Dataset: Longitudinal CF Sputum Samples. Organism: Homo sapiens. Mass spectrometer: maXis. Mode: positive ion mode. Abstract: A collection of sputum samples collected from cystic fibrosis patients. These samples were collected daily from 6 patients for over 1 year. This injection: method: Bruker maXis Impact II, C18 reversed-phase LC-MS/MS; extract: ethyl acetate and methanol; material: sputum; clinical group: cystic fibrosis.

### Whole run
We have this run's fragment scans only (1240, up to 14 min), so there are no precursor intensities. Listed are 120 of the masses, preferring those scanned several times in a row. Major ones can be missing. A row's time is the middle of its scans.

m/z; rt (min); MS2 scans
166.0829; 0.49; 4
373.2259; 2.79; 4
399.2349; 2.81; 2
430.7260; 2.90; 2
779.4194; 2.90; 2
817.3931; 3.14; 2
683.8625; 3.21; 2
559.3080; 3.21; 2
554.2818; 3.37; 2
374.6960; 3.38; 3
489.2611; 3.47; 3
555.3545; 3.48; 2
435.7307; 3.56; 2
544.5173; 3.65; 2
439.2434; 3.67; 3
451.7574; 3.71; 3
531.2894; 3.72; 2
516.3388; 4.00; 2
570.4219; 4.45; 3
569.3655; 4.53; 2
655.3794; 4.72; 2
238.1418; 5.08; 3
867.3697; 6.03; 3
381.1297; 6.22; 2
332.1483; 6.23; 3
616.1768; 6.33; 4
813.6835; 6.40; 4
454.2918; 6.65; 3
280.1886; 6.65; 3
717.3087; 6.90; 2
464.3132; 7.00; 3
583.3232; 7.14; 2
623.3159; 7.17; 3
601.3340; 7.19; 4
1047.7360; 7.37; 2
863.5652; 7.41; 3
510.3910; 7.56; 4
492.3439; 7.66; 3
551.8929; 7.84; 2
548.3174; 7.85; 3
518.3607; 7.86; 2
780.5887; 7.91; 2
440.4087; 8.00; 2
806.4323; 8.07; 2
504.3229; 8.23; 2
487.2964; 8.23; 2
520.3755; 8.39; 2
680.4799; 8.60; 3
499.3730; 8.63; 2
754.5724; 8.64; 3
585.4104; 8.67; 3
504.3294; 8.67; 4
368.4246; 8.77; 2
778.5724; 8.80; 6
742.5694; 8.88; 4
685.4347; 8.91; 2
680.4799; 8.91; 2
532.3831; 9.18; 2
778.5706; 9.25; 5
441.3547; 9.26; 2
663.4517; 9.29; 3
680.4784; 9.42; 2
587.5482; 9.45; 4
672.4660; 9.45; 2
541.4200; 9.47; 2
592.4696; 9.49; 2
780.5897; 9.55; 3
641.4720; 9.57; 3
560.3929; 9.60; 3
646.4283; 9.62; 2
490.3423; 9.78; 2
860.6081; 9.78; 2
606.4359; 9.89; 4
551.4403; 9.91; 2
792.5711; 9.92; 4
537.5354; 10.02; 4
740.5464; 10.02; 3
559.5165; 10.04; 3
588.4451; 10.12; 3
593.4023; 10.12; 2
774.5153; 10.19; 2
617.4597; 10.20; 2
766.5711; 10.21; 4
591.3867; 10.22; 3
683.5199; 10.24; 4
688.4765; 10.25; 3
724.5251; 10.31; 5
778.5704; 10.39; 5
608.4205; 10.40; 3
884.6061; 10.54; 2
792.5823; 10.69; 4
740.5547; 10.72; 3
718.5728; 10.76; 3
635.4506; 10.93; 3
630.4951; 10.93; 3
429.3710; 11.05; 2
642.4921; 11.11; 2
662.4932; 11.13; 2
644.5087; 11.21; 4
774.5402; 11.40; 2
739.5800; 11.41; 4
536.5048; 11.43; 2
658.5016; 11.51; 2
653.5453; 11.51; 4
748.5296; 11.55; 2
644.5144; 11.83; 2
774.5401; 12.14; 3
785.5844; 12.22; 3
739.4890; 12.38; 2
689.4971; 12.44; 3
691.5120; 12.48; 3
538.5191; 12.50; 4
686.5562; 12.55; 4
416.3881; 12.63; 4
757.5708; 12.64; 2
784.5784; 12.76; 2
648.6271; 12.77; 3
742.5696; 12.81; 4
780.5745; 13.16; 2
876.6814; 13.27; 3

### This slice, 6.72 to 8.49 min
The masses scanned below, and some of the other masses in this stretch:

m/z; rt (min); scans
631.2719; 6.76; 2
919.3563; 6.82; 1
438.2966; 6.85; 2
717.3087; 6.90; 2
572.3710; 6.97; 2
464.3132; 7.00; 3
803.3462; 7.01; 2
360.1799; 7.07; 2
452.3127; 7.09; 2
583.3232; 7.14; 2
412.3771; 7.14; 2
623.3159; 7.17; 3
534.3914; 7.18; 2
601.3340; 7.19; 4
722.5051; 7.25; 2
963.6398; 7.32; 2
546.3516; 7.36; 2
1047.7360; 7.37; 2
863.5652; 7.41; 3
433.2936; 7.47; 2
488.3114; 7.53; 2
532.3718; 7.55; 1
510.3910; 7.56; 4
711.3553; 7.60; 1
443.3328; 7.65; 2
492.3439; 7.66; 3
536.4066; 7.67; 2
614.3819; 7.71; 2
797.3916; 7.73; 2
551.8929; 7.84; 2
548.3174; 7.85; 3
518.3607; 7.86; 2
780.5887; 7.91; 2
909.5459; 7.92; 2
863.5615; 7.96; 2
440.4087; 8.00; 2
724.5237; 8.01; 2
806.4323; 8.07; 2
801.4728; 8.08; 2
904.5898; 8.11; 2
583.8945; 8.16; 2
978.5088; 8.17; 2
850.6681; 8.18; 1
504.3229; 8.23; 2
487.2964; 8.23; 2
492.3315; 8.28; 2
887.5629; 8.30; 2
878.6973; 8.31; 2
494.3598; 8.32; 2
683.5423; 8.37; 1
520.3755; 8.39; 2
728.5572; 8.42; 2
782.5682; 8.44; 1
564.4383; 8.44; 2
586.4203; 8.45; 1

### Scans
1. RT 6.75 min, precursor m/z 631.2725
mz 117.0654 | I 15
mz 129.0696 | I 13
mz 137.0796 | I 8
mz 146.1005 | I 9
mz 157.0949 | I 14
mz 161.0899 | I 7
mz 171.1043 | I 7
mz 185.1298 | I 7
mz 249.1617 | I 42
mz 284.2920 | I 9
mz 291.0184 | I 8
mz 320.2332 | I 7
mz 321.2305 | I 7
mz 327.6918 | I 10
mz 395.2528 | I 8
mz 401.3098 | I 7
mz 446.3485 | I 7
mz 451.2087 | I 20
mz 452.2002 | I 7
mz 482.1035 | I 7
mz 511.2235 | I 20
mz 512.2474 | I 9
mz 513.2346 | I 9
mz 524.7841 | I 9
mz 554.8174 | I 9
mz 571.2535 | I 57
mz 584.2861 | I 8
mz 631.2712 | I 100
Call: Losses from the precursor: C2H4O2 to 571.2535, C6H12O6 to 451.2087. Ion formula probably C31H44NaO12+. This scan alone may not settle the call.

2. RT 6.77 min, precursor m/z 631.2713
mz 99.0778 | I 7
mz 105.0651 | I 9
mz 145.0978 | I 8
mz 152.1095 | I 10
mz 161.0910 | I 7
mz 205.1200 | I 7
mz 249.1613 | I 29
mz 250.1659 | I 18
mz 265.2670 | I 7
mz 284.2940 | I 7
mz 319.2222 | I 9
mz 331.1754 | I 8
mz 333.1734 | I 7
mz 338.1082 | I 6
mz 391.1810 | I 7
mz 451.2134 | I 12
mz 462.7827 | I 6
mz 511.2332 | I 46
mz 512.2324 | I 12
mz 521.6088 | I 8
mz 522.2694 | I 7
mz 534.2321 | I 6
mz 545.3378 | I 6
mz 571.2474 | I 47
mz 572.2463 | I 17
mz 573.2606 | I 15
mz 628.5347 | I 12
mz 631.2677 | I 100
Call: Losses from the precursor: C2H4O2 to 571.2474. Assigned ions: 573.2606 C29H42NaO10+, 391.1810 C14H31O12+, 331.1754 C16H27O7+, 319.2222 C18H32NaO3+. Ion formula probably C31H44NaO12+.

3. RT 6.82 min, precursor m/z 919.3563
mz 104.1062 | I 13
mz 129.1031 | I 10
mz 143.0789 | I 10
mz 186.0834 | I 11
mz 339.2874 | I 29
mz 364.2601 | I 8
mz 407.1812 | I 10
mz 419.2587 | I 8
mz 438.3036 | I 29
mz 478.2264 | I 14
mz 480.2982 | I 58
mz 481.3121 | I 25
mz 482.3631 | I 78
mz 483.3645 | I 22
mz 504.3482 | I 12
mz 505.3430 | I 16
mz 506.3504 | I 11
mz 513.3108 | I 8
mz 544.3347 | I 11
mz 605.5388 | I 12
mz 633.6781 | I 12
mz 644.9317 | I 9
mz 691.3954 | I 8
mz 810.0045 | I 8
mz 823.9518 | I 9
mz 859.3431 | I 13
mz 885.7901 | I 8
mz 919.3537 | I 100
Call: Small ions: 129.1031 C6H13N2O+, 104.1062 C5H14NO+.

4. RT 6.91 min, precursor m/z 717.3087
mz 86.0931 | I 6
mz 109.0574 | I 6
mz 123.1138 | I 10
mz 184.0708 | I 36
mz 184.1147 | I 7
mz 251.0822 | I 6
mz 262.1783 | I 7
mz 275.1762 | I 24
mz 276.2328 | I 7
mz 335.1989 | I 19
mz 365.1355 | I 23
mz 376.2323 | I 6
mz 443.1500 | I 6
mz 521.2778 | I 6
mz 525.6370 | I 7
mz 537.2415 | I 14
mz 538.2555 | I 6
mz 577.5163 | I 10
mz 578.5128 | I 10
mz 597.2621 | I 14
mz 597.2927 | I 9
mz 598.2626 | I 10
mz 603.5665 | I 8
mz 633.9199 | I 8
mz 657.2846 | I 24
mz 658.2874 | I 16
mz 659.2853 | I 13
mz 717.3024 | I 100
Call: Losses from the precursor: C2H4O2 to 657.2846, C6H12O6 to 537.2415.

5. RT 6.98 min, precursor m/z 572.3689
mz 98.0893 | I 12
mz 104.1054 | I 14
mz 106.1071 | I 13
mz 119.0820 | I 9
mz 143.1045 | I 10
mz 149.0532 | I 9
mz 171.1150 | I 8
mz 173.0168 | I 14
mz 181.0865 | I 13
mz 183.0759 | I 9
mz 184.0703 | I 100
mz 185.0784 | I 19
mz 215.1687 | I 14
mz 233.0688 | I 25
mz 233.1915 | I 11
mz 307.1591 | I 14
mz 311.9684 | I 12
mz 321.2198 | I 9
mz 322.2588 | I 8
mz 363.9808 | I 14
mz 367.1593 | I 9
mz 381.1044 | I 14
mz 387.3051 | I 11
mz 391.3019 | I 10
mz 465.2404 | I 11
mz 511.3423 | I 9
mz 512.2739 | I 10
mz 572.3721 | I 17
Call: Ion formula probably C30H55NO7P+.

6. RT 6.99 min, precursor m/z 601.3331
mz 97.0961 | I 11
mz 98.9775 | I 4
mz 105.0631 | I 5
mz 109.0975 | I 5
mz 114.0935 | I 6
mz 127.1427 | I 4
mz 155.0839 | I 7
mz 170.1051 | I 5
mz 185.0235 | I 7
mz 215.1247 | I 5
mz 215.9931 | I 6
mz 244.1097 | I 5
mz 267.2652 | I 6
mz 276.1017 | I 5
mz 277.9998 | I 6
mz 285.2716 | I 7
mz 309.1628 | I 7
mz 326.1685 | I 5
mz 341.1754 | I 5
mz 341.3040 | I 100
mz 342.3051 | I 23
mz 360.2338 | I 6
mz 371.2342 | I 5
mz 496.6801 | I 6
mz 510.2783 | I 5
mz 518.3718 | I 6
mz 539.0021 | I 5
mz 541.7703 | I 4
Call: Tentatively the lipid LPI 18:0 (C27H53O12P, [M+H]+).

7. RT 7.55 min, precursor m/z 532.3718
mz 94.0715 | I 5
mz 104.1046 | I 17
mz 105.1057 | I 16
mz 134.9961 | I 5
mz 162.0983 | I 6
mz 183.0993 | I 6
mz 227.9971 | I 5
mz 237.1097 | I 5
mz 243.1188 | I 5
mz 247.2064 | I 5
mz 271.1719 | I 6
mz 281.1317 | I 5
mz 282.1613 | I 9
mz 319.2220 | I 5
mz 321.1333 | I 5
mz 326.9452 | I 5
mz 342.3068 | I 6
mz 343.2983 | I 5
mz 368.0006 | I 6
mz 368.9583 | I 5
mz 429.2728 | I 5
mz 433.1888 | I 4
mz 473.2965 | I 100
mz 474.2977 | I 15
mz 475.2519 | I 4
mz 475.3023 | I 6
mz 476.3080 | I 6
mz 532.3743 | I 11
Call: Assigned product ions: 473.2965 C23H47NaO6P+, 183.0993 C8H16NaO3+. Ion C26H56NNaO6P+, likely [M+Na]+ of C26H56NO6P; structure open. Likely class: Glycerophospholipids.
Possible structures for C26H56NO6P [M+Na]+ (probability): 0.07 CCCCCCCCCCCCCCCCCOCC(COP(=O)([O-])OCC[N+](C)(C)C)OC; 0.05 1-O-Hexadecyl-2-O-ethyl-glycero-3-phosphocholine, CCCCCCCCCCCCCCCCOCC(COP(=O)([O-])OCC[N+](C)(C)C)OCC; 0.88 none of these

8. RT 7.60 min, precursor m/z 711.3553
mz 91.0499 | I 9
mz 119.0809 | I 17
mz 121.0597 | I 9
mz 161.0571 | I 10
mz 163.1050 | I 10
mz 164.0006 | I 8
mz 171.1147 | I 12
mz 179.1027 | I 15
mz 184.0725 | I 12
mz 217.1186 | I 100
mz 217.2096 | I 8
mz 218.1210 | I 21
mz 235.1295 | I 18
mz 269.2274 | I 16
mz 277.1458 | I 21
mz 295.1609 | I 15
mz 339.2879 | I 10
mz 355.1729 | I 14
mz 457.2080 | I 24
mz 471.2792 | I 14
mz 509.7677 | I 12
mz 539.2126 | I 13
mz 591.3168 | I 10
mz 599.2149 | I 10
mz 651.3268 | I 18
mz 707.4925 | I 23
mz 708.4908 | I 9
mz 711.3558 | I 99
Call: Assigned product ions: 651.3268 C38H41F2N6O2+, 179.1027 C7H11N6+, 121.0597 C3H9N2O3+, 119.0809 C4H11N2O2+, 91.0499 C2H7N2O2+. Formula only (level 4): C39H44F2N8O3, [M+H]+.

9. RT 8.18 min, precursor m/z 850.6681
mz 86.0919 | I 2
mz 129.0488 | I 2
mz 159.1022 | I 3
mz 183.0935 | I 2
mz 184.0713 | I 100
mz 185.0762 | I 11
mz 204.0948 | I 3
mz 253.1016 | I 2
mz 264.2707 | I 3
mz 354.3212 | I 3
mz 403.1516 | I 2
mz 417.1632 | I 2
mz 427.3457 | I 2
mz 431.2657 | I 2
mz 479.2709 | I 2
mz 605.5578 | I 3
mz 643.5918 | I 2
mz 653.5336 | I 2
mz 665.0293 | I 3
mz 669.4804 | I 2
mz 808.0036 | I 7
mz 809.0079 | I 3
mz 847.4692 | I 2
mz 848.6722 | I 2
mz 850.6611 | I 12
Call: Level 3: PC O-42:5 | C50H92NO7P | [M+H]+.

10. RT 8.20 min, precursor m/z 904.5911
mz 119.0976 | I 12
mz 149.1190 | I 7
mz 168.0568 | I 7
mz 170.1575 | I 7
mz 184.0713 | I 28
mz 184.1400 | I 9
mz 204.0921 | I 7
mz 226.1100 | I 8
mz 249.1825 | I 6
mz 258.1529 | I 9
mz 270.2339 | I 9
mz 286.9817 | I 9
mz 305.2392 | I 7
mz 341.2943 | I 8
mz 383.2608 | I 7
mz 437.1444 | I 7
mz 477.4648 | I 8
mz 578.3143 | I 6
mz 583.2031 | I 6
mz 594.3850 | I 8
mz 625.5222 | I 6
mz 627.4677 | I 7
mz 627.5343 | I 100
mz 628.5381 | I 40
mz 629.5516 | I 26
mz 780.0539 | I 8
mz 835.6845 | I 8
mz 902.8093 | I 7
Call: Ion formula probably C47H87NO13P+.

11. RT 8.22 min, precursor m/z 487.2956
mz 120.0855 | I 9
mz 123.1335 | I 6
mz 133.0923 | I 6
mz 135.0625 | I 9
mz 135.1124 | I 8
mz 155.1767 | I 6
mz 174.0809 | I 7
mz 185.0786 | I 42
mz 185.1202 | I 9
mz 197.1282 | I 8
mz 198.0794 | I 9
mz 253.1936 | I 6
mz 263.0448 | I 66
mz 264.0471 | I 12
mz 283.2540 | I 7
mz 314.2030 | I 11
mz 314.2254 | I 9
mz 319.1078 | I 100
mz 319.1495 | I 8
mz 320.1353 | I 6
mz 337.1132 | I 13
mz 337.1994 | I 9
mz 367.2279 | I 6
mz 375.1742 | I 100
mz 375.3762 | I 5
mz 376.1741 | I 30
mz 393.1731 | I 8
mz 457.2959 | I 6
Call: Assigned product ions: 375.1742 C21H28O4P+, 319.1078 C17H20O4P+, 263.0448 C13H12O4P+. Ion formula probably C29H44O4P+.
Possible structures for C29H43O4P [M+H]+ (probability): 0.14 CC(C)(C)c1cc2c(c(C(C)(C)C)c1)OP(=O)(O)Oc1c(cc(C(C)(C)C)cc1C(C)(C)C)C2; 0.86 none of these

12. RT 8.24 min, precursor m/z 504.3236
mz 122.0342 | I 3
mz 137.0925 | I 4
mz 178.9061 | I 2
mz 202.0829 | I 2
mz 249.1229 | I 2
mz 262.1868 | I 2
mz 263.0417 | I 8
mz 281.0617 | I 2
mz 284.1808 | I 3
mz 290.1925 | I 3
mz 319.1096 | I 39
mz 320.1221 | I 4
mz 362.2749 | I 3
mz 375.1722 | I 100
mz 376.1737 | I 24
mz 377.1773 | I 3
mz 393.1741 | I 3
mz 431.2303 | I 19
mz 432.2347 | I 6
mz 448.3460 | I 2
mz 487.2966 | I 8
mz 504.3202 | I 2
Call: Ion formula probably C29H47NO4P+. Another ion of the same compound would help confirm this.

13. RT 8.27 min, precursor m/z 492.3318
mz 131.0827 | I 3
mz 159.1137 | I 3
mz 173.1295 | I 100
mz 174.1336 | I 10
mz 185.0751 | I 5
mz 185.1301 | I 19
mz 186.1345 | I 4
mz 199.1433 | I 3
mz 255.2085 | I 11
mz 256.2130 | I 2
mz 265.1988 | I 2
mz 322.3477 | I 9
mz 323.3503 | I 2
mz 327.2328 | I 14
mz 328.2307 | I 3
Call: The ion is C28H46NO6+. This scan alone may not settle the call. Some main peaks are unassigned, so the spectrum may be mixed.

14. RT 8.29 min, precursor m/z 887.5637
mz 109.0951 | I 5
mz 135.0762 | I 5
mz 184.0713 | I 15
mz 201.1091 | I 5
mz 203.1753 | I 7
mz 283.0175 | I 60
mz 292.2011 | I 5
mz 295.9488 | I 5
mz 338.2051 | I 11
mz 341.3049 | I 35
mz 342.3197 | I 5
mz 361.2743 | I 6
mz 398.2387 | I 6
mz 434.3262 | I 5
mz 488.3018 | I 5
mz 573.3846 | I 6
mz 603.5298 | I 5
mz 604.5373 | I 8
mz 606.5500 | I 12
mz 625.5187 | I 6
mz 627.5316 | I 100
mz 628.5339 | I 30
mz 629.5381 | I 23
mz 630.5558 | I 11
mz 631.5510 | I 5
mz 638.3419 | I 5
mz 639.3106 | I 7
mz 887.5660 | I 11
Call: Likely the lipid PI 38:4 (C47H83O13P, [M+H]+). This scan alone may not settle the call.

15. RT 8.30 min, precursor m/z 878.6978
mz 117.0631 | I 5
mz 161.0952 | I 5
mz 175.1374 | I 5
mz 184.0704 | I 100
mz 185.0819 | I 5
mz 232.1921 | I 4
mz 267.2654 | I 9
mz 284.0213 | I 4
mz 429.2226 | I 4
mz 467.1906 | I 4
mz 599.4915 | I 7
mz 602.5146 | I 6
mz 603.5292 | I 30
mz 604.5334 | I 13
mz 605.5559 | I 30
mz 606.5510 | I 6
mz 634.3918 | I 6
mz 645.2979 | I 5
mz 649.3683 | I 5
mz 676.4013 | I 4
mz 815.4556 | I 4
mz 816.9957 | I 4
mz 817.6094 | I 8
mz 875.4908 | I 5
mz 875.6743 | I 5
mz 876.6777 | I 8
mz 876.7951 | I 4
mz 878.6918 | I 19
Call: Assigned product ions: 605.5559 C36H78O4P+, 602.5146 C38H68NO4+, 267.2654 C18H35O+. Ion formula probably C52H97NO7P+.

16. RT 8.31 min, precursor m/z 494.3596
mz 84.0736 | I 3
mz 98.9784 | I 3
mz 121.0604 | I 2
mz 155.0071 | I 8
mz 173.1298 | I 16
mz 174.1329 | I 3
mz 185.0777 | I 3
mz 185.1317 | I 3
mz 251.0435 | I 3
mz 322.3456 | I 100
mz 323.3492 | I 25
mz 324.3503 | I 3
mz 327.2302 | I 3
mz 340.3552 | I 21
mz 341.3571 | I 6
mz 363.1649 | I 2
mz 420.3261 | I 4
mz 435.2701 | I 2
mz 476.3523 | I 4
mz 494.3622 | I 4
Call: Assigned product ions: 340.3552 C22H46NO+, 322.3456 C22H44N+. [M+H]+ of LPE O-20:1, C25H52NO6P.

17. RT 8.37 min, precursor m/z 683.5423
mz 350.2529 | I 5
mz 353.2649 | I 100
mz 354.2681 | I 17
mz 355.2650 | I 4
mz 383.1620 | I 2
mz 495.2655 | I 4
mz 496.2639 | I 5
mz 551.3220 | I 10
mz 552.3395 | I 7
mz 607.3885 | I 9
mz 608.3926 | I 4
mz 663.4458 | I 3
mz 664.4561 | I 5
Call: The ion is C38H76NaO8+.

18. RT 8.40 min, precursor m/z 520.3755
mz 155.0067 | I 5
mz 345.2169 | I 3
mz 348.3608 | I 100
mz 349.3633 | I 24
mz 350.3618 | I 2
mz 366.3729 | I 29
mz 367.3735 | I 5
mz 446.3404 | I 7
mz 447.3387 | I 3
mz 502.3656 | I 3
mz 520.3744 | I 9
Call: Assigned product ions: 446.3404 C24H49NO4P+, 366.3729 C24H48NO+, 348.3608 C24H46N+. Likely the lipid LPE O-22:2 (C27H54NO6P, [M+H]+).

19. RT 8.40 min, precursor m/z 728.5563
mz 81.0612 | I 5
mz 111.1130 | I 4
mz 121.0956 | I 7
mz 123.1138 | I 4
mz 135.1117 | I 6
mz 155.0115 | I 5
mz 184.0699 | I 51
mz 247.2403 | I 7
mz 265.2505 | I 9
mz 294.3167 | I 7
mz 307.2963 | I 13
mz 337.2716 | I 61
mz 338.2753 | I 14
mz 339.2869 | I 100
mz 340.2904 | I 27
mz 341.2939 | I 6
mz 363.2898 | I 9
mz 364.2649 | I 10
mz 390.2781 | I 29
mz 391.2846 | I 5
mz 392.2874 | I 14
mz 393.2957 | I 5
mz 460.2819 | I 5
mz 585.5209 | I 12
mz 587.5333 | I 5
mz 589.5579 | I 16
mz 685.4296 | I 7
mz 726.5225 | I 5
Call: Assigned product ions: 589.5579 C39H73O3+, 339.2869 C21H39O3+, 337.2716 C21H37O3+. The ion is C41H79NO7P+. Likely class: Glycerophospholipids.

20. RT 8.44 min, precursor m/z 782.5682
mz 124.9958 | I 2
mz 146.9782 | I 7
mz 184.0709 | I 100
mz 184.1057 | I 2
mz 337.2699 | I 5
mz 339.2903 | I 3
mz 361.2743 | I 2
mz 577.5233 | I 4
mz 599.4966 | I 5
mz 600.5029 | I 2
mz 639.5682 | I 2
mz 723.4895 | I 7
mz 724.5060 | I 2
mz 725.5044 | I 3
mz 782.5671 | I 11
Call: The ion is C42H82NNaO8P+. Likely class: Glycerophospholipids.

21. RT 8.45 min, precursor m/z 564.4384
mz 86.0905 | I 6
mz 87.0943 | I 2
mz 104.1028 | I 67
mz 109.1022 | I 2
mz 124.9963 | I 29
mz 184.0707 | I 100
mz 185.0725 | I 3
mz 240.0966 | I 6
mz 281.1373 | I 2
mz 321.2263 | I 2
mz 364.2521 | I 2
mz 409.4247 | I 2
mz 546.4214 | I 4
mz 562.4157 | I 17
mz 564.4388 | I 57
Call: The ion is C30H63NO6P+. This scan alone may not settle the call. Some main peaks are unassigned, so the spectrum may be mixed.

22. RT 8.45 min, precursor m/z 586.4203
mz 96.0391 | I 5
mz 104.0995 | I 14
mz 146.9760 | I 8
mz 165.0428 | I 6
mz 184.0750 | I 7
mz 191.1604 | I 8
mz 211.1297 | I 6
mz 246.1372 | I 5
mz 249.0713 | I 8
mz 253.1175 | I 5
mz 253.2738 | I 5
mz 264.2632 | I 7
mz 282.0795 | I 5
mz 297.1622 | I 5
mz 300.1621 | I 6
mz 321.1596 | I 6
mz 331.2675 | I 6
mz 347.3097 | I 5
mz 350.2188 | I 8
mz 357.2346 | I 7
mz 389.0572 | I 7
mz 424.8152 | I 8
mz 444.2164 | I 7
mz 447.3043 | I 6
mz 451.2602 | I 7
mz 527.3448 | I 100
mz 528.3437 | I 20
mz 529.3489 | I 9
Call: Losses from the precursor: C3H9N to 527.3448. Tentatively the lipid LPC O-22:1 (C30H62NO6P, [M+Na]+). This scan alone may not settle the call.

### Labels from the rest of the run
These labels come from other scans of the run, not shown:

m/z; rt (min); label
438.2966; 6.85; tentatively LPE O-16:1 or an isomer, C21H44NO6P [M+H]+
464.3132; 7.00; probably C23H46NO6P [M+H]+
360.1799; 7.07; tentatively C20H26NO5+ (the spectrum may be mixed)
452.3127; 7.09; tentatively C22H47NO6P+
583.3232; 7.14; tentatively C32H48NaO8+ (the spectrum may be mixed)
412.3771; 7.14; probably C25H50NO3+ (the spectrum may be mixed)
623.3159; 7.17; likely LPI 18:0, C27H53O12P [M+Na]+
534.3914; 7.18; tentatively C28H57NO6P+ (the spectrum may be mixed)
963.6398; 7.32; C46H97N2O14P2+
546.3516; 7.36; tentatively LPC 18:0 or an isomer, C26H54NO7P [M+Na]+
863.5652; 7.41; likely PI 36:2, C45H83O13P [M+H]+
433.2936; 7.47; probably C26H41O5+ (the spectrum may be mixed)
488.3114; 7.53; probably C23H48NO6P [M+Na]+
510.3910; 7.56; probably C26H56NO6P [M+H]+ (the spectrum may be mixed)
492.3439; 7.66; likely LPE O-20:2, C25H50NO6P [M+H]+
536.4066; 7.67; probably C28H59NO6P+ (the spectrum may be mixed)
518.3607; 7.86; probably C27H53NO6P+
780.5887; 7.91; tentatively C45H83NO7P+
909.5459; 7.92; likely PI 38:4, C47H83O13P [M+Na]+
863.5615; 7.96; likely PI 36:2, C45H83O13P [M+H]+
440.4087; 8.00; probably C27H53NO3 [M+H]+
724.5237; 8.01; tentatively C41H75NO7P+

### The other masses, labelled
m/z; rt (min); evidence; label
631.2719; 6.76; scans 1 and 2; tentatively C31H44NaO12+
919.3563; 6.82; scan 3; no label
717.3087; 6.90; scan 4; no label
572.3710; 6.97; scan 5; tentatively C30H55NO7P+
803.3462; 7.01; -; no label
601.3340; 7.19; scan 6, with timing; probably [M+H]+ of the molecule that gives 623.3159 (likely LPI 18:0)
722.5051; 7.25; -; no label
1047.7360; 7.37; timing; probably [2M+H]+ of the molecule that gives 546.3516 (tentatively LPC 18:0 or an isomer)
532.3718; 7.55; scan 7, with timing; probably [M+Na]+ of the molecule that gives 510.3910 (C26H56NO6P)
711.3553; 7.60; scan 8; probably C39H44F2N8O3 [M+H]+
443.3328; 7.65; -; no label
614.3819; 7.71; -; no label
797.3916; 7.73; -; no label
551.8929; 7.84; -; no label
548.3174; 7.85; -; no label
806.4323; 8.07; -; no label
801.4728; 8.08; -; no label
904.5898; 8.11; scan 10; tentatively C47H87NO13P+
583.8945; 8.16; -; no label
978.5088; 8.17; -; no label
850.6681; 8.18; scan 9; PC O-42:5, C50H92NO7P [M+H]+
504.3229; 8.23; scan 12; tentatively C29H47NO4P+
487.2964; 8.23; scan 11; tentatively C29H44O4P+
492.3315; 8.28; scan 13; probably C28H46NO6+ (the spectrum may be mixed)
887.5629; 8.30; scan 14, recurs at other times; likely PI 38:4, C47H83O13P [M+H]+ (perhaps background, or a peak's tail)
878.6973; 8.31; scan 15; tentatively C52H97NO7P+
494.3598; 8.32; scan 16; LPE O-20:1, C25H52NO6P [M+H]+
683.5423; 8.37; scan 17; C38H76NaO8+
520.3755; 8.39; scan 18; likely LPE O-22:2, C27H54NO6P [M+H]+
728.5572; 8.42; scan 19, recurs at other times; C41H79NO7P+ (perhaps background, or a peak's tail)
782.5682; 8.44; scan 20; C42H82NNaO8P+
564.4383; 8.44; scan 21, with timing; probably [M+H]+ of the molecule that gives 586.4203 (tentatively LPC O-22:1)
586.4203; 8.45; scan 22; tentatively LPC O-22:1, C30H62NO6P [M+Na]+

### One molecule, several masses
- At 7.17 min, 2 masses probably come from one molecule, likely LPI 18:0 (C27H53O12P): 623.3159 [M+Na]+ and 601.3340 [M+H]+.
- At 7.36 min, 2 masses probably come from one molecule, tentatively LPC 18:0 or an isomer (C26H54NO7P): 546.3516 [M+Na]+ and 1047.7360 [2M+H]+.
- At 7.56 min, 2 masses probably come from one molecule, C26H56NO6P: 510.3910 [M+H]+ and 532.3718 [M+Na]+.
- At 8.45 min, 2 masses probably come from one molecule, tentatively LPC O-22:1 (C30H62NO6P): 586.4203 [M+Na]+ and 564.4383 [M+H]+.